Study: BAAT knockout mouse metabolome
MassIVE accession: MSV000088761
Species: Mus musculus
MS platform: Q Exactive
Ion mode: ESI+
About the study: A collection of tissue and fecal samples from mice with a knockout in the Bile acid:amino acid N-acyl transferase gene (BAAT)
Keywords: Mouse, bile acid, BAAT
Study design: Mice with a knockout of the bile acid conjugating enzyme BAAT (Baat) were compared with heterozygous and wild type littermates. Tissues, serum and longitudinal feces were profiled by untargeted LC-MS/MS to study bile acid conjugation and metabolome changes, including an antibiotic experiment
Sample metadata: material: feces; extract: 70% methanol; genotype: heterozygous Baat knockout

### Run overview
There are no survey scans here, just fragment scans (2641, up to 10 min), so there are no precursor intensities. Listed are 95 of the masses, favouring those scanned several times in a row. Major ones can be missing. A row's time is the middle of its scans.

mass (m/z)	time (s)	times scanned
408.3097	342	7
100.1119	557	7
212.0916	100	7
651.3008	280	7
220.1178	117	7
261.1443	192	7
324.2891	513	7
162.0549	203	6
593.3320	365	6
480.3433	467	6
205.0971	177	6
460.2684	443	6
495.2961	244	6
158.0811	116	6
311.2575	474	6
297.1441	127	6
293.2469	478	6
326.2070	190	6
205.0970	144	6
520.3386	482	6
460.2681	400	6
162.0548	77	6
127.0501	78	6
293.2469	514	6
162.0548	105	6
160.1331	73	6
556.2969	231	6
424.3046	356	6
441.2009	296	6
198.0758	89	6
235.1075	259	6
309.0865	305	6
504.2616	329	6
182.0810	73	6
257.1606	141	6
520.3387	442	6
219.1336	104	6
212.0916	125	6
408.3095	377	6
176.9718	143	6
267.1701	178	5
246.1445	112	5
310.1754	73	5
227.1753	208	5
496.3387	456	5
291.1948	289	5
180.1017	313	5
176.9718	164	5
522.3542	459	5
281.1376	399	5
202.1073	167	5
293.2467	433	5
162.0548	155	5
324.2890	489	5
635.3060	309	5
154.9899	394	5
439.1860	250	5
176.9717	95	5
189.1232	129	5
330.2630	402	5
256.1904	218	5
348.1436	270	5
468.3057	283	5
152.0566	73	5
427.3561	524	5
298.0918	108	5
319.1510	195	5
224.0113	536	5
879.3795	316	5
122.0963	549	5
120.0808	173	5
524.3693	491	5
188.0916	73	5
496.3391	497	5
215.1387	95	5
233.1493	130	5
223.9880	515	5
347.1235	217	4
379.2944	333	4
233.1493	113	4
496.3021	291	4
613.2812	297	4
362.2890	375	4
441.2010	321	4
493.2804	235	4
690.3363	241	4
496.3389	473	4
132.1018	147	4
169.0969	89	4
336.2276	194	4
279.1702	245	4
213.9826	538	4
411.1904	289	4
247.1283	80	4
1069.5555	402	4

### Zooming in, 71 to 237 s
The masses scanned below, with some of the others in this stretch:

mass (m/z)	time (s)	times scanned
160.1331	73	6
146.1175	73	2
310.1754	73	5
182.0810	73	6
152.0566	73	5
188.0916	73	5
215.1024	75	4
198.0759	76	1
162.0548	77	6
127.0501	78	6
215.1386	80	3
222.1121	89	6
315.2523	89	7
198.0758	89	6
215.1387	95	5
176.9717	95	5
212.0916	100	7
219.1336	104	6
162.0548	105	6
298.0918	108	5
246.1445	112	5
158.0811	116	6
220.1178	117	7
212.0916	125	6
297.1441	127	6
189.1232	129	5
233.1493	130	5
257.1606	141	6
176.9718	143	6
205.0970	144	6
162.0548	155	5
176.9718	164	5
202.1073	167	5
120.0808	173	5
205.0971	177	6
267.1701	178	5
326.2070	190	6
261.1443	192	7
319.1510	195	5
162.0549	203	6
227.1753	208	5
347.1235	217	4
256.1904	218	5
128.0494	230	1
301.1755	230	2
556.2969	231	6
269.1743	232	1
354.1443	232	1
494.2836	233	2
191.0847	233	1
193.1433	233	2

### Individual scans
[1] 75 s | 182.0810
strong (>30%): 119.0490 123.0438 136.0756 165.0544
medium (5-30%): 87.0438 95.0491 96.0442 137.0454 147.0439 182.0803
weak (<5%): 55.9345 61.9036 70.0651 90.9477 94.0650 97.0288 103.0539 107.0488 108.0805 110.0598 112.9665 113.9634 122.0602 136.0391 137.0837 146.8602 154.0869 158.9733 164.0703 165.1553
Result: Level 2: Tyrosine | C9H11NO3 | [M+H]+ | NC(Cc1ccc(O)cc1)C(=O)O.
Assigned peaks:
  95.0491: C6H7O+ (C3H5NO2 lost)
  119.0490: C8H7O+ (CH5NO2 lost)
  123.0438: C7H7O2+ (C2H5NO lost)
  136.0756: C8H10NO+ (CH2O2 lost)
  147.0439: C9H7O2+ (H2O + NH3 lost)
  165.0544: C9H9O3+ (NH3 lost)
  182.0803: precursor

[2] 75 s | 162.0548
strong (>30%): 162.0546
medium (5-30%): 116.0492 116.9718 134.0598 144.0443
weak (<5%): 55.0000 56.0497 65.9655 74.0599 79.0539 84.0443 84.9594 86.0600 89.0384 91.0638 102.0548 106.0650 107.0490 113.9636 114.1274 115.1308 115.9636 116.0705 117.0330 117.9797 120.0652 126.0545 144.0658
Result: Likely formula C9H7NO2 ([M+H]+, ion C9H8NO2+). (p = 0.93).
Assigned peaks:
  79.0539: C6H7+ (C3HNO2 lost)
  89.0384: C7H5+ (C2H3NO2 lost)
  106.0650: C7H8N+ (C2O2 lost)
  107.0490: C7H7O+ (C2HNO lost)
  116.0492: C8H6N+ (CH2O2 lost)
  134.0598: C8H8NO+ (CO lost)
  144.0443: C9H6NO+ (H2O lost)
  162.0546: precursor
Ranked candidates for C9H7NO2 [M+H]+:
  Quinoline-4,8-diol, Oc1ccnc2c(O)cccc12, p=0.06
  quinoline-2,6-diol, Oc1ccc2nc(O)ccc2c1, p=0.05
  1,5-isoquinolinediol, O=c1[nH]ccc2c(O)cccc12, p=0.04
  4,6-Dihydroxyquinoline, O=c1cc[nH]c2ccc(O)cc12, p=0.04
  other, p=0.81

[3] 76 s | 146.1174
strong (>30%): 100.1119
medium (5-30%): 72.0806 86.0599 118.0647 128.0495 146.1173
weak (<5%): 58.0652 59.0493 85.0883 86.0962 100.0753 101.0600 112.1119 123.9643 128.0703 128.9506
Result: Composition C7H16NO2+; not identified further. (p = 1.00).
Assigned peaks:
  72.0806: C4H10N+ (C3H6O2 lost)
  86.0599: C4H8NO+ (C3H8O lost)
  100.1119: C6H14N+ (CH2O2 lost)
  146.1173: precursor

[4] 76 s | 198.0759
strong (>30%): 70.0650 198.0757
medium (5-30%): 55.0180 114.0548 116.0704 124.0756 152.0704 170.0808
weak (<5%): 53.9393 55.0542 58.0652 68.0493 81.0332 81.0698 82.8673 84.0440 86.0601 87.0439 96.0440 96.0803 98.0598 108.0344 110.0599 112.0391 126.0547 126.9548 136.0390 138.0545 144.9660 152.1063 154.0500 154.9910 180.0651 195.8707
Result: Composition C9H12NO4+; not identified further. (p = 1.00).
Assigned peaks:
  55.0180: C3H3O+
  70.0650: C4H8N+
  81.0698: C6H9+
  112.0391: C5H6NO2+ (C4H6O2 lost)
  114.0548: C5H8NO2+ (C4H4O2 lost)
  116.0704: C5H10NO2+ (C4H2O2 lost)
  124.0756: C7H10NO+ (C2H2O3 lost)
  126.0547: C6H8NO2+ (C3H4O2 lost)
  152.0704: C8H10NO2+ (CH2O2 lost)
  154.0500: C7H8NO3+ (C2H4O lost)
  170.0808: C8H12NO3+ (CO lost)
  180.0651: C9H10NO3+ (H2O lost)
  198.0757: precursor

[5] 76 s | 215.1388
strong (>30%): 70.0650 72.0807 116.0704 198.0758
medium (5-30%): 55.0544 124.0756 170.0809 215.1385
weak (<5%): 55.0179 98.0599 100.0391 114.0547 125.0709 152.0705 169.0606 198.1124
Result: Likely formula C10H18N2O3 ([M+H]+, ion C10H19N2O3+). (p = 0.72).
Assigned peaks:
  55.0544: C4H7+
  70.0650: C4H8N+
  72.0807: C4H10N+
  98.0599: C5H8NO+
  116.0704: C5H10NO2+ (C5H9NO lost)
  124.0756: C7H10NO+ (C3H9NO2 lost)
  170.0809: C8H12NO3+ (C2H7N lost)
  198.1124: C10H16NO3+ (NH3 lost)
  215.1385: precursor
Ranked candidates for C10H18N2O3 [M+H]+:
  Valylproline, CC(C)C(N)C(=O)N1CCCC1C(=O)O, p=0.26
  other, p=0.74

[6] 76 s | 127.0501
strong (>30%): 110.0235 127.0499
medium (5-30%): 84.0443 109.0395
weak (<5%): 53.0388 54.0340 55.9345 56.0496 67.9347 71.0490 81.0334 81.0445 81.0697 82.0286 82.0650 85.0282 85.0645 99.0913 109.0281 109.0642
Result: [M+H]+ of Thymine (C5H6N2O2); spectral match. Cc1cnc(O)nc1O.
Assigned peaks:
  54.0340: C3H4N+ (C2H3NO2 lost)
  56.0496: C3H6N+ (C2HNO2 lost)
  81.0445: C4H5N2+ (CH2O2 lost)
  82.0286: C4H4NO+ (CH3NO lost)
  84.0443: C4H6NO+ (HNCO lost)
  109.0395: C5H5N2O+ (H2O lost)
  110.0235: C5H4NO2+ (NH3 lost)
  127.0499: precursor

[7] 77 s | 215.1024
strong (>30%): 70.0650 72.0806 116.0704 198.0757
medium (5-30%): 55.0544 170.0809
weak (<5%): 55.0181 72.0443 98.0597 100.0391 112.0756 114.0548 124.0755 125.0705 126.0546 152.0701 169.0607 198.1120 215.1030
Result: Likely formula C9H14N2O4 ([M+H]+, ion C9H15N2O4+). (p = 1.00).
Assigned peaks:
  55.0544: C4H7+
  70.0650: C4H8N+
  72.0806: C4H10N+
  114.0548: C5H8NO2+
  116.0704: C5H10NO2+ (C4H5NO2 lost)
  124.0755: C7H10NO+ (C2H5NO3 lost)
  170.0809: C8H12NO3+ (CH3NO lost)
  198.0757: C9H12NO4+ (NH3 lost)
  215.1030: precursor
Ranked candidates for C9H14N2O4 [M+H]+:
  NC(=O)CCC(=O)N1CCCC1C(=O)O (in silico), p=0.18
  other, p=0.82

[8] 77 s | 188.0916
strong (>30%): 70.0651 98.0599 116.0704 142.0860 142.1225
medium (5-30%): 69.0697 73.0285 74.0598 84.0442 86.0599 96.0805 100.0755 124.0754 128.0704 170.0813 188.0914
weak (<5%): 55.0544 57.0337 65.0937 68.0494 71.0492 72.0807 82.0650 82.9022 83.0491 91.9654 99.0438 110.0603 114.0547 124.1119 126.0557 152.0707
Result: Composition C8H14NO4+; not identified further. (p = 1.00). Likely class: Carboxylic acids and derivatives.
Assigned peaks:
  69.0697: C5H9+
  70.0651: C4H8N+
  71.0492: C4H7O+
  73.0285: C3H5O2+
  74.0598: C3H8NO+
  82.0650: C5H8N+
  84.0442: C4H6NO+
  86.0599: C4H8NO+
  96.0805: C6H10N+ (C2H4O4 lost)
  98.0599: C5H8NO+ (C3H6O3 lost)
  99.0438: C5H7O2+ (C3H7NO2 lost)
  100.0755: C5H10NO+ (C3H4O3 lost)
  116.0704: C5H10NO2+ (C3H4O2 lost)
  124.0754: C7H10NO+ (CH2O2 + H2O lost)
  128.0704: C6H10NO2+ (C2H4O2 lost)
  142.0860: C7H12NO2+ (CH2O2 lost)
  152.0707: C8H10NO2+ (2 H2O lost)
  170.0813: C8H12NO3+ (H2O lost)
  188.0914: precursor

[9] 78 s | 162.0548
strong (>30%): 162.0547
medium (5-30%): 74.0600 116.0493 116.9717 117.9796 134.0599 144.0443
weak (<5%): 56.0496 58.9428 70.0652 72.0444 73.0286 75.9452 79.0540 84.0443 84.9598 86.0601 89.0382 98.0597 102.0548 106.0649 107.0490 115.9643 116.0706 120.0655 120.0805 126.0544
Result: Likely formula C9H7NO2 ([M+H]+, ion C9H8NO2+). (p = 0.86).
Assigned peaks:
  73.0286: C3H5O2+ (C6H3N lost)
  79.0540: C6H7+ (C3HNO2 lost)
  89.0382: C7H5+ (C2H3NO2 lost)
  106.0649: C7H8N+ (C2O2 lost)
  107.0490: C7H7O+ (C2HNO lost)
  116.0493: C8H6N+ (CH2O2 lost)
  134.0599: C8H8NO+ (CO lost)
  144.0443: C9H6NO+ (H2O lost)
  162.0547: precursor
Ranked candidates for C9H7NO2 [M+H]+:
  2,8-Quinolinediol, O=c1ccc2cccc(O)c2[nH]1, p=0.16
  Quinoline-4,8-diol, Oc1ccnc2c(O)cccc12, p=0.05
  Jineol, Oc1cnc2c(O)cccc2c1, p=0.04
  quinoline-2,6-diol, Oc1ccc2nc(O)ccc2c1, p=0.04
  other, p=0.71

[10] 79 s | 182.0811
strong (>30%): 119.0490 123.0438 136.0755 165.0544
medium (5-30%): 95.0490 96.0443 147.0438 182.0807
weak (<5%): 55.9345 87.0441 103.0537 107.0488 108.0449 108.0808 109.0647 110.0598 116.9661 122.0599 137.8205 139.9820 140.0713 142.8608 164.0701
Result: Putatively Tyrosine (C9H11NO3, [M+H]+): NC(Cc1ccc(O)cc1)C(=O)O.
Assigned peaks:
  95.0490: C6H7O+ (C3H5NO2 lost)
  119.0490: C8H7O+ (CH5NO2 lost)
  123.0438: C7H7O2+ (C2H5NO lost)
  136.0755: C8H10NO+ (CH2O2 lost)
  147.0438: C9H7O2+ (H2O + NH3 lost)
  165.0544: C9H9O3+ (NH3 lost)
  182.0807: precursor

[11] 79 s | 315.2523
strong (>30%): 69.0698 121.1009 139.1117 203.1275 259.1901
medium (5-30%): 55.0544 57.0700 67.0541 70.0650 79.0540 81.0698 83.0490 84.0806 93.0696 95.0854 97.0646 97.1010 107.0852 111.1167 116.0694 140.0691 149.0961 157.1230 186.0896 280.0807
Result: Putatively Dibutyl sebacate (C18H34O4, [M+H]+): CCCCOC(=O)CCCCCCCCC(=O)OCCCC.
Assigned peaks:
  55.0544: C4H7+
  57.0700: C4H9+ (*CCCC)
  67.0541: C5H7+
  69.0698: C5H9+
  79.0540: C6H7+
  81.0698: C6H9+
  83.0490: C5H7O+
  93.0696: C7H9+
  95.0854: C7H11+
  97.0646: C6H9O+
  97.1010: C7H13+
  107.0852: C8H11+
  111.1167: C8H15+
  121.1009: C9H13+
  139.1117: C9H15O+
  149.0961: C10H13O+
  157.1230: C9H17O2+ (*CCCCC(=O)OCCCC)
  203.1275: C10H19O4+
  259.1901: C14H27O4+ (*OC(=O)CCCCCCCCC(=O)OCCCC)

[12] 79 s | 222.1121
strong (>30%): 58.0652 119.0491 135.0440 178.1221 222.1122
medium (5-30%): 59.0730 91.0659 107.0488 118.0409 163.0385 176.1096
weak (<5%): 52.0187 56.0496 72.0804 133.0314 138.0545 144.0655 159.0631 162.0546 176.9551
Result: Composition C12H16NO3+; not identified further. (p = 1.00).
Assigned peaks:
  52.0187: C3H2N+
  56.0496: C3H6N+
  58.0652: C3H8N+
  72.0804: C4H10N+
  107.0488: C7H7O+
  118.0409: C8H6O+•
  119.0491: C8H7O+
  135.0440: C8H7O2+ (C4H9NO lost)
  138.0545: C7H8NO2+ (C5H8O lost)
  144.0655: C6H10NO3+ (C6H6 lost)
  162.0546: C9H8NO2+ (C3H8O lost)
  163.0385: C9H7O3+ (C3H9N lost)
  178.1221: C11H16NO+ (CO2 lost)
  222.1122: precursor

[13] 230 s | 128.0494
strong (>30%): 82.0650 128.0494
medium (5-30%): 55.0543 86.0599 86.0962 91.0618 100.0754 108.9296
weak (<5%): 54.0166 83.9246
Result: Tentative composition C9H6N+. This ion alone may not settle the call.

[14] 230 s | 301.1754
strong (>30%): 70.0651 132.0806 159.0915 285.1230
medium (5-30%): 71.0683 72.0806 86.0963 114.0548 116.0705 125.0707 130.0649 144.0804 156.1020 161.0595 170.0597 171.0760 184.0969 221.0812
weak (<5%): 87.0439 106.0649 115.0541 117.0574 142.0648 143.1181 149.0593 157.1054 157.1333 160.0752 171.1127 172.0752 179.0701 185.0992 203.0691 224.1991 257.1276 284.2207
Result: Likely formula C14H24N2O5 ([M+H]+, ion C14H25N2O5+). A better scan would help confirm this. (p = 0.89).
Assigned peaks:
  70.0651: C4H8N+
  72.0806: C4H10N+
  86.0963: C5H12N+
  106.0649: C7H8N+
  114.0548: C5H8NO2+
  116.0705: C5H10NO2+
  125.0707: C6H9N2O+
  130.0649: C9H8N+
  132.0806: C9H10N+
  142.0648: C10H8N+
  144.0804: C10H10N+
  156.1020: C8H14NO2+
  159.0915: C10H11N2+
  161.0595: C10H9O2+
  170.0597: C11H8NO+
  171.0760: C7H11N2O3+
  172.0752: C11H10NO+
  184.0969: C9H14NO3+
Ranked candidates for C14H24N2O5 [M+H]+:
  CC(O)CC(=O)N1CCCC1C(=O)NC(C(=O)O)C(C)C (in silico), p=0.12
  other, p=0.88

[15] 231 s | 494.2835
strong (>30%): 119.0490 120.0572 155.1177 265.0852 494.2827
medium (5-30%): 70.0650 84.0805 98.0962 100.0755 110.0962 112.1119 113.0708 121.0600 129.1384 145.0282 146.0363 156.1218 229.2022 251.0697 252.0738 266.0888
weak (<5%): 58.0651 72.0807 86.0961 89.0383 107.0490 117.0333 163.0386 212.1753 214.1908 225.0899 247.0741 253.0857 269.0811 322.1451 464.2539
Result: Tentative composition C28H37N4O4+. What was isolated is the M+1 isotope of that ion. (p = 0.73)

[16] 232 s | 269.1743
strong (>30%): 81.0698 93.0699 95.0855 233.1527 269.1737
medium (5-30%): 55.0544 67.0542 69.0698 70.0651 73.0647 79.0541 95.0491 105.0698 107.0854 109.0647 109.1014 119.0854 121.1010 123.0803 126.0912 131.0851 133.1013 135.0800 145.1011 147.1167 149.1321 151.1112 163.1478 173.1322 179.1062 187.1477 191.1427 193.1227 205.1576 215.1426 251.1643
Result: Losses from the precursor: H2O to 251.1643, 2 H2O to 233.1527, 3 H2O to 215.1426, CH2O2 + H2O to 205.1576. By mass alone: 163.1478 C12H19+, 151.1112 C10H15O+, 149.1321 C11H17+, 147.1167 C11H15+, 135.0800 C9H11O+, 133.1013 C10H13+, 123.0803 C8H11O+, 121.1010 C9H13+, 119.0854 C9H11+, 109.1014 C8H13+, 109.0647 C7H9O+, 107.0854 C8H11+, 105.0698 C8H9+, 95.0855 C7H11+, 95.0491 C6H7O+, 93.0699 C7H9+, 81.0698 C6H9+, 79.0541 C6H7+, 73.0647 C4H9O+, 70.0651 C4H8N+, 69.0698 C5H9+, 67.0542 C5H7+, 55.0544 C4H7+.

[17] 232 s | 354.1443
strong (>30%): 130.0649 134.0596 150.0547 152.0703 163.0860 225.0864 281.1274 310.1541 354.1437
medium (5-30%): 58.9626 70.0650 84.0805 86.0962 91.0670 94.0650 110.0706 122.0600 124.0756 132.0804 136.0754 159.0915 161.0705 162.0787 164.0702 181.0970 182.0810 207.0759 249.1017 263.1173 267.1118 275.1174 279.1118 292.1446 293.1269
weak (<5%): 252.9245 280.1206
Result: Likely formula C19H19N3O4 ([M+H]+, ion C19H20N3O4+). (p = 0.88).
Assigned peaks:
  70.0650: C4H8N+
  84.0805: C5H10N+
  86.0962: C5H12N+
  94.0650: C6H8N+
  110.0706: C5H8N3+
  122.0600: C7H8NO+
  124.0756: C7H10NO+
  130.0649: C9H8N+
  132.0804: C9H10N+
  134.0596: C8H8NO+
  136.0754: C8H10NO+
  150.0547: C8H8NO2+
  152.0703: C8H10NO2+
  159.0915: C10H11N2+
  161.0705: C9H9N2O+
  163.0860: C9H11N2O+
  164.0702: C9H10NO2+
  181.0970: C9H13N2O2+
  182.0810: C9H12NO3+
  207.0759: C10H11N2O3+
  225.0864: C10H13N2O4+
  249.1017: C16H13N2O+
  263.1173: C17H15N2O+ (C2H5NO3 lost)
  267.1118: C16H15N2O2+ (C3H5NO2 lost)
  275.1174: C18H15N2O+ (CH5NO3 lost)
  279.1118: C17H15N2O2+ (C2H5NO2 lost)
  281.1274: C17H17N2O2+ (C2H3NO2 lost)
  292.1446: C18H18N3O+ (CH2O3 lost)
  293.1269: C18H17N2O2+ (CH3NO2 lost)
  310.1541: C18H20N3O2+ (CO2 lost)
  354.1437: precursor
Ranked candidates for C19H19N3O4 [M+H]+:
  Cc1ncc(CO)c(C2NC(C(=O)O)Cc3c2[nH]c2ccccc32)c1O, p=0.46
  Cc1ncc(CO)c(C=NC(Cc2c[nH]c3ccccc23)C(=O)O)c1O, p=0.09
  O=C(O)C1=CC(=CC=NC(Cc2c[nH]c3ccccc23)C(=O)O)CCN1, p=0.03
  other, p=0.42

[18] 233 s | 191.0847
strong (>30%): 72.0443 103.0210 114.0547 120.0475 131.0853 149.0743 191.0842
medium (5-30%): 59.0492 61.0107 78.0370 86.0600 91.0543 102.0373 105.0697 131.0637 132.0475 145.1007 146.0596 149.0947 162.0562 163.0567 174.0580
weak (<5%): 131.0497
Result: Likely formula C7H14N2O2S ([M+H]+, ion C7H15N2O2S+). (p = 0.87). Likely class: Carboxylic acids and derivatives.
Assigned peaks:
  59.0492: C3H7O+
  61.0107: C2H5S+
  72.0443: C3H6NO+
  78.0370: C2H8NS+
  86.0600: C4H8NO+
  91.0543: C7H7+
  102.0373: C4H8NS+ (C3H7NO2 lost)
  103.0210: C4H7OS+ (C3H8N2O lost)
  114.0547: C5H8NO2+ (C2H7NS lost)
  120.0475: C4H10NOS+ (C3H5NO lost)
  131.0637: C5H11N2S+ (C2H4O2 lost)
  132.0475: C5H10NOS+ (C2H5NO lost)
  149.0743: C5H13N2OS+ (C2H2O lost)
  174.0580: C7H12NO2S+ (NH3 lost)
  191.0842: precursor
Ranked candidates for C7H14N2O2S [M+H]+:
  S-[2-(3-aminopropanoylamino)ethyl] ethanethioate, CC(=O)SCCNC(=O)CCN, p=0.38
  CC(=O)NCCC(=O)SCCN (in silico), p=0.04
  other, p=0.58

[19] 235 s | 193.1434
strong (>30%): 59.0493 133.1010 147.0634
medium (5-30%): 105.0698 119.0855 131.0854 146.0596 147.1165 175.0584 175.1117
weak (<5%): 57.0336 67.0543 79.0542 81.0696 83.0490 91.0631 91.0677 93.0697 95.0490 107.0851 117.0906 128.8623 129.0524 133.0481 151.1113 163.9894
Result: Tentative composition C9H21O4+. Much of the strong signal is not assigned to this ion.

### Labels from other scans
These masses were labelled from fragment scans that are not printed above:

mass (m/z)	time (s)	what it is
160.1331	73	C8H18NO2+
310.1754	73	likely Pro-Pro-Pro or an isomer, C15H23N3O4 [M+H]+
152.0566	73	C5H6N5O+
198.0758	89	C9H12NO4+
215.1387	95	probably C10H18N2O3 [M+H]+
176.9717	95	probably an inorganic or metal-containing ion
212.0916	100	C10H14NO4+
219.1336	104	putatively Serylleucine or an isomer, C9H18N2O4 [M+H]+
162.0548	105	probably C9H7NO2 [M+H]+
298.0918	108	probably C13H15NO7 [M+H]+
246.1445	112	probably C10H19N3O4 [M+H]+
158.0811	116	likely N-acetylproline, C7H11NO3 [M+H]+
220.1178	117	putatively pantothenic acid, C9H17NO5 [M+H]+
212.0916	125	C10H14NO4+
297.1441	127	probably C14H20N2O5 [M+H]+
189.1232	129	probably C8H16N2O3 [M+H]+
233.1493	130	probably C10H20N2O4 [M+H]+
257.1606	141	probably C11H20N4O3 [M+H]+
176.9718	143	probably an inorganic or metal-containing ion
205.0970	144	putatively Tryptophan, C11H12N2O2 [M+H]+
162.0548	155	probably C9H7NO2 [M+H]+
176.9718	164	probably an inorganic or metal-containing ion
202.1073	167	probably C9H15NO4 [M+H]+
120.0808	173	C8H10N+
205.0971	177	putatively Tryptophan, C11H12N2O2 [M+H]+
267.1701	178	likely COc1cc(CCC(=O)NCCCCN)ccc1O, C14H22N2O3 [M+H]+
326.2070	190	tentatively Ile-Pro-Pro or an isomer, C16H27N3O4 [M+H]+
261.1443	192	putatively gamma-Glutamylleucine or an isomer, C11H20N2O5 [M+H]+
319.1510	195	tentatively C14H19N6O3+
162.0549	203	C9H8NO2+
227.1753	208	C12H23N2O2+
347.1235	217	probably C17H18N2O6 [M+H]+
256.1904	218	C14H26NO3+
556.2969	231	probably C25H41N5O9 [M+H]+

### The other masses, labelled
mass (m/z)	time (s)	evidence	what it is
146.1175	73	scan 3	C7H16NO2+
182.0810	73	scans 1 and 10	putatively Tyrosine, C9H11NO3 [M+H]+
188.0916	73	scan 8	C8H14NO4+
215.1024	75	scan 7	probably C9H14N2O4 [M+H]+
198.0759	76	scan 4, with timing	probably [M+H-NH3]+ of the molecule that gives 215.1024 (C9H14N2O4)
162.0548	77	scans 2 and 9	probably C9H7NO2 [M+H]+
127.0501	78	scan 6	putatively Thymine, C5H6N2O2 [M+H]+
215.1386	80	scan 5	probably C10H18N2O3 [M+H]+
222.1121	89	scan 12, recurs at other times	C12H16NO3+ (perhaps background, or a peak's tail)
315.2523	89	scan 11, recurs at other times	putatively Dibutyl sebacate, C18H34O4 [M+H]+, usually a lab contaminant (perhaps background, or a peak's tail)
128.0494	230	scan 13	tentatively C9H6N+
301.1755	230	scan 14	probably C14H24N2O5 [M+H]+
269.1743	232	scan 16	unknown
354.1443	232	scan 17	probably C19H19N3O4 [M+H]+
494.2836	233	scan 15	perhaps an isotope peak of C28H37N4O4+
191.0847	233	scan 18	probably C7H14N2O2S [M+H]+
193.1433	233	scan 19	tentatively C9H21O4+ (the spectrum may be mixed)

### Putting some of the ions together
- At 75 s, 2 masses probably come from one molecule, C9H14N2O4: 215.1024 [M+H]+ and 198.0759 [M+H-NH3]+.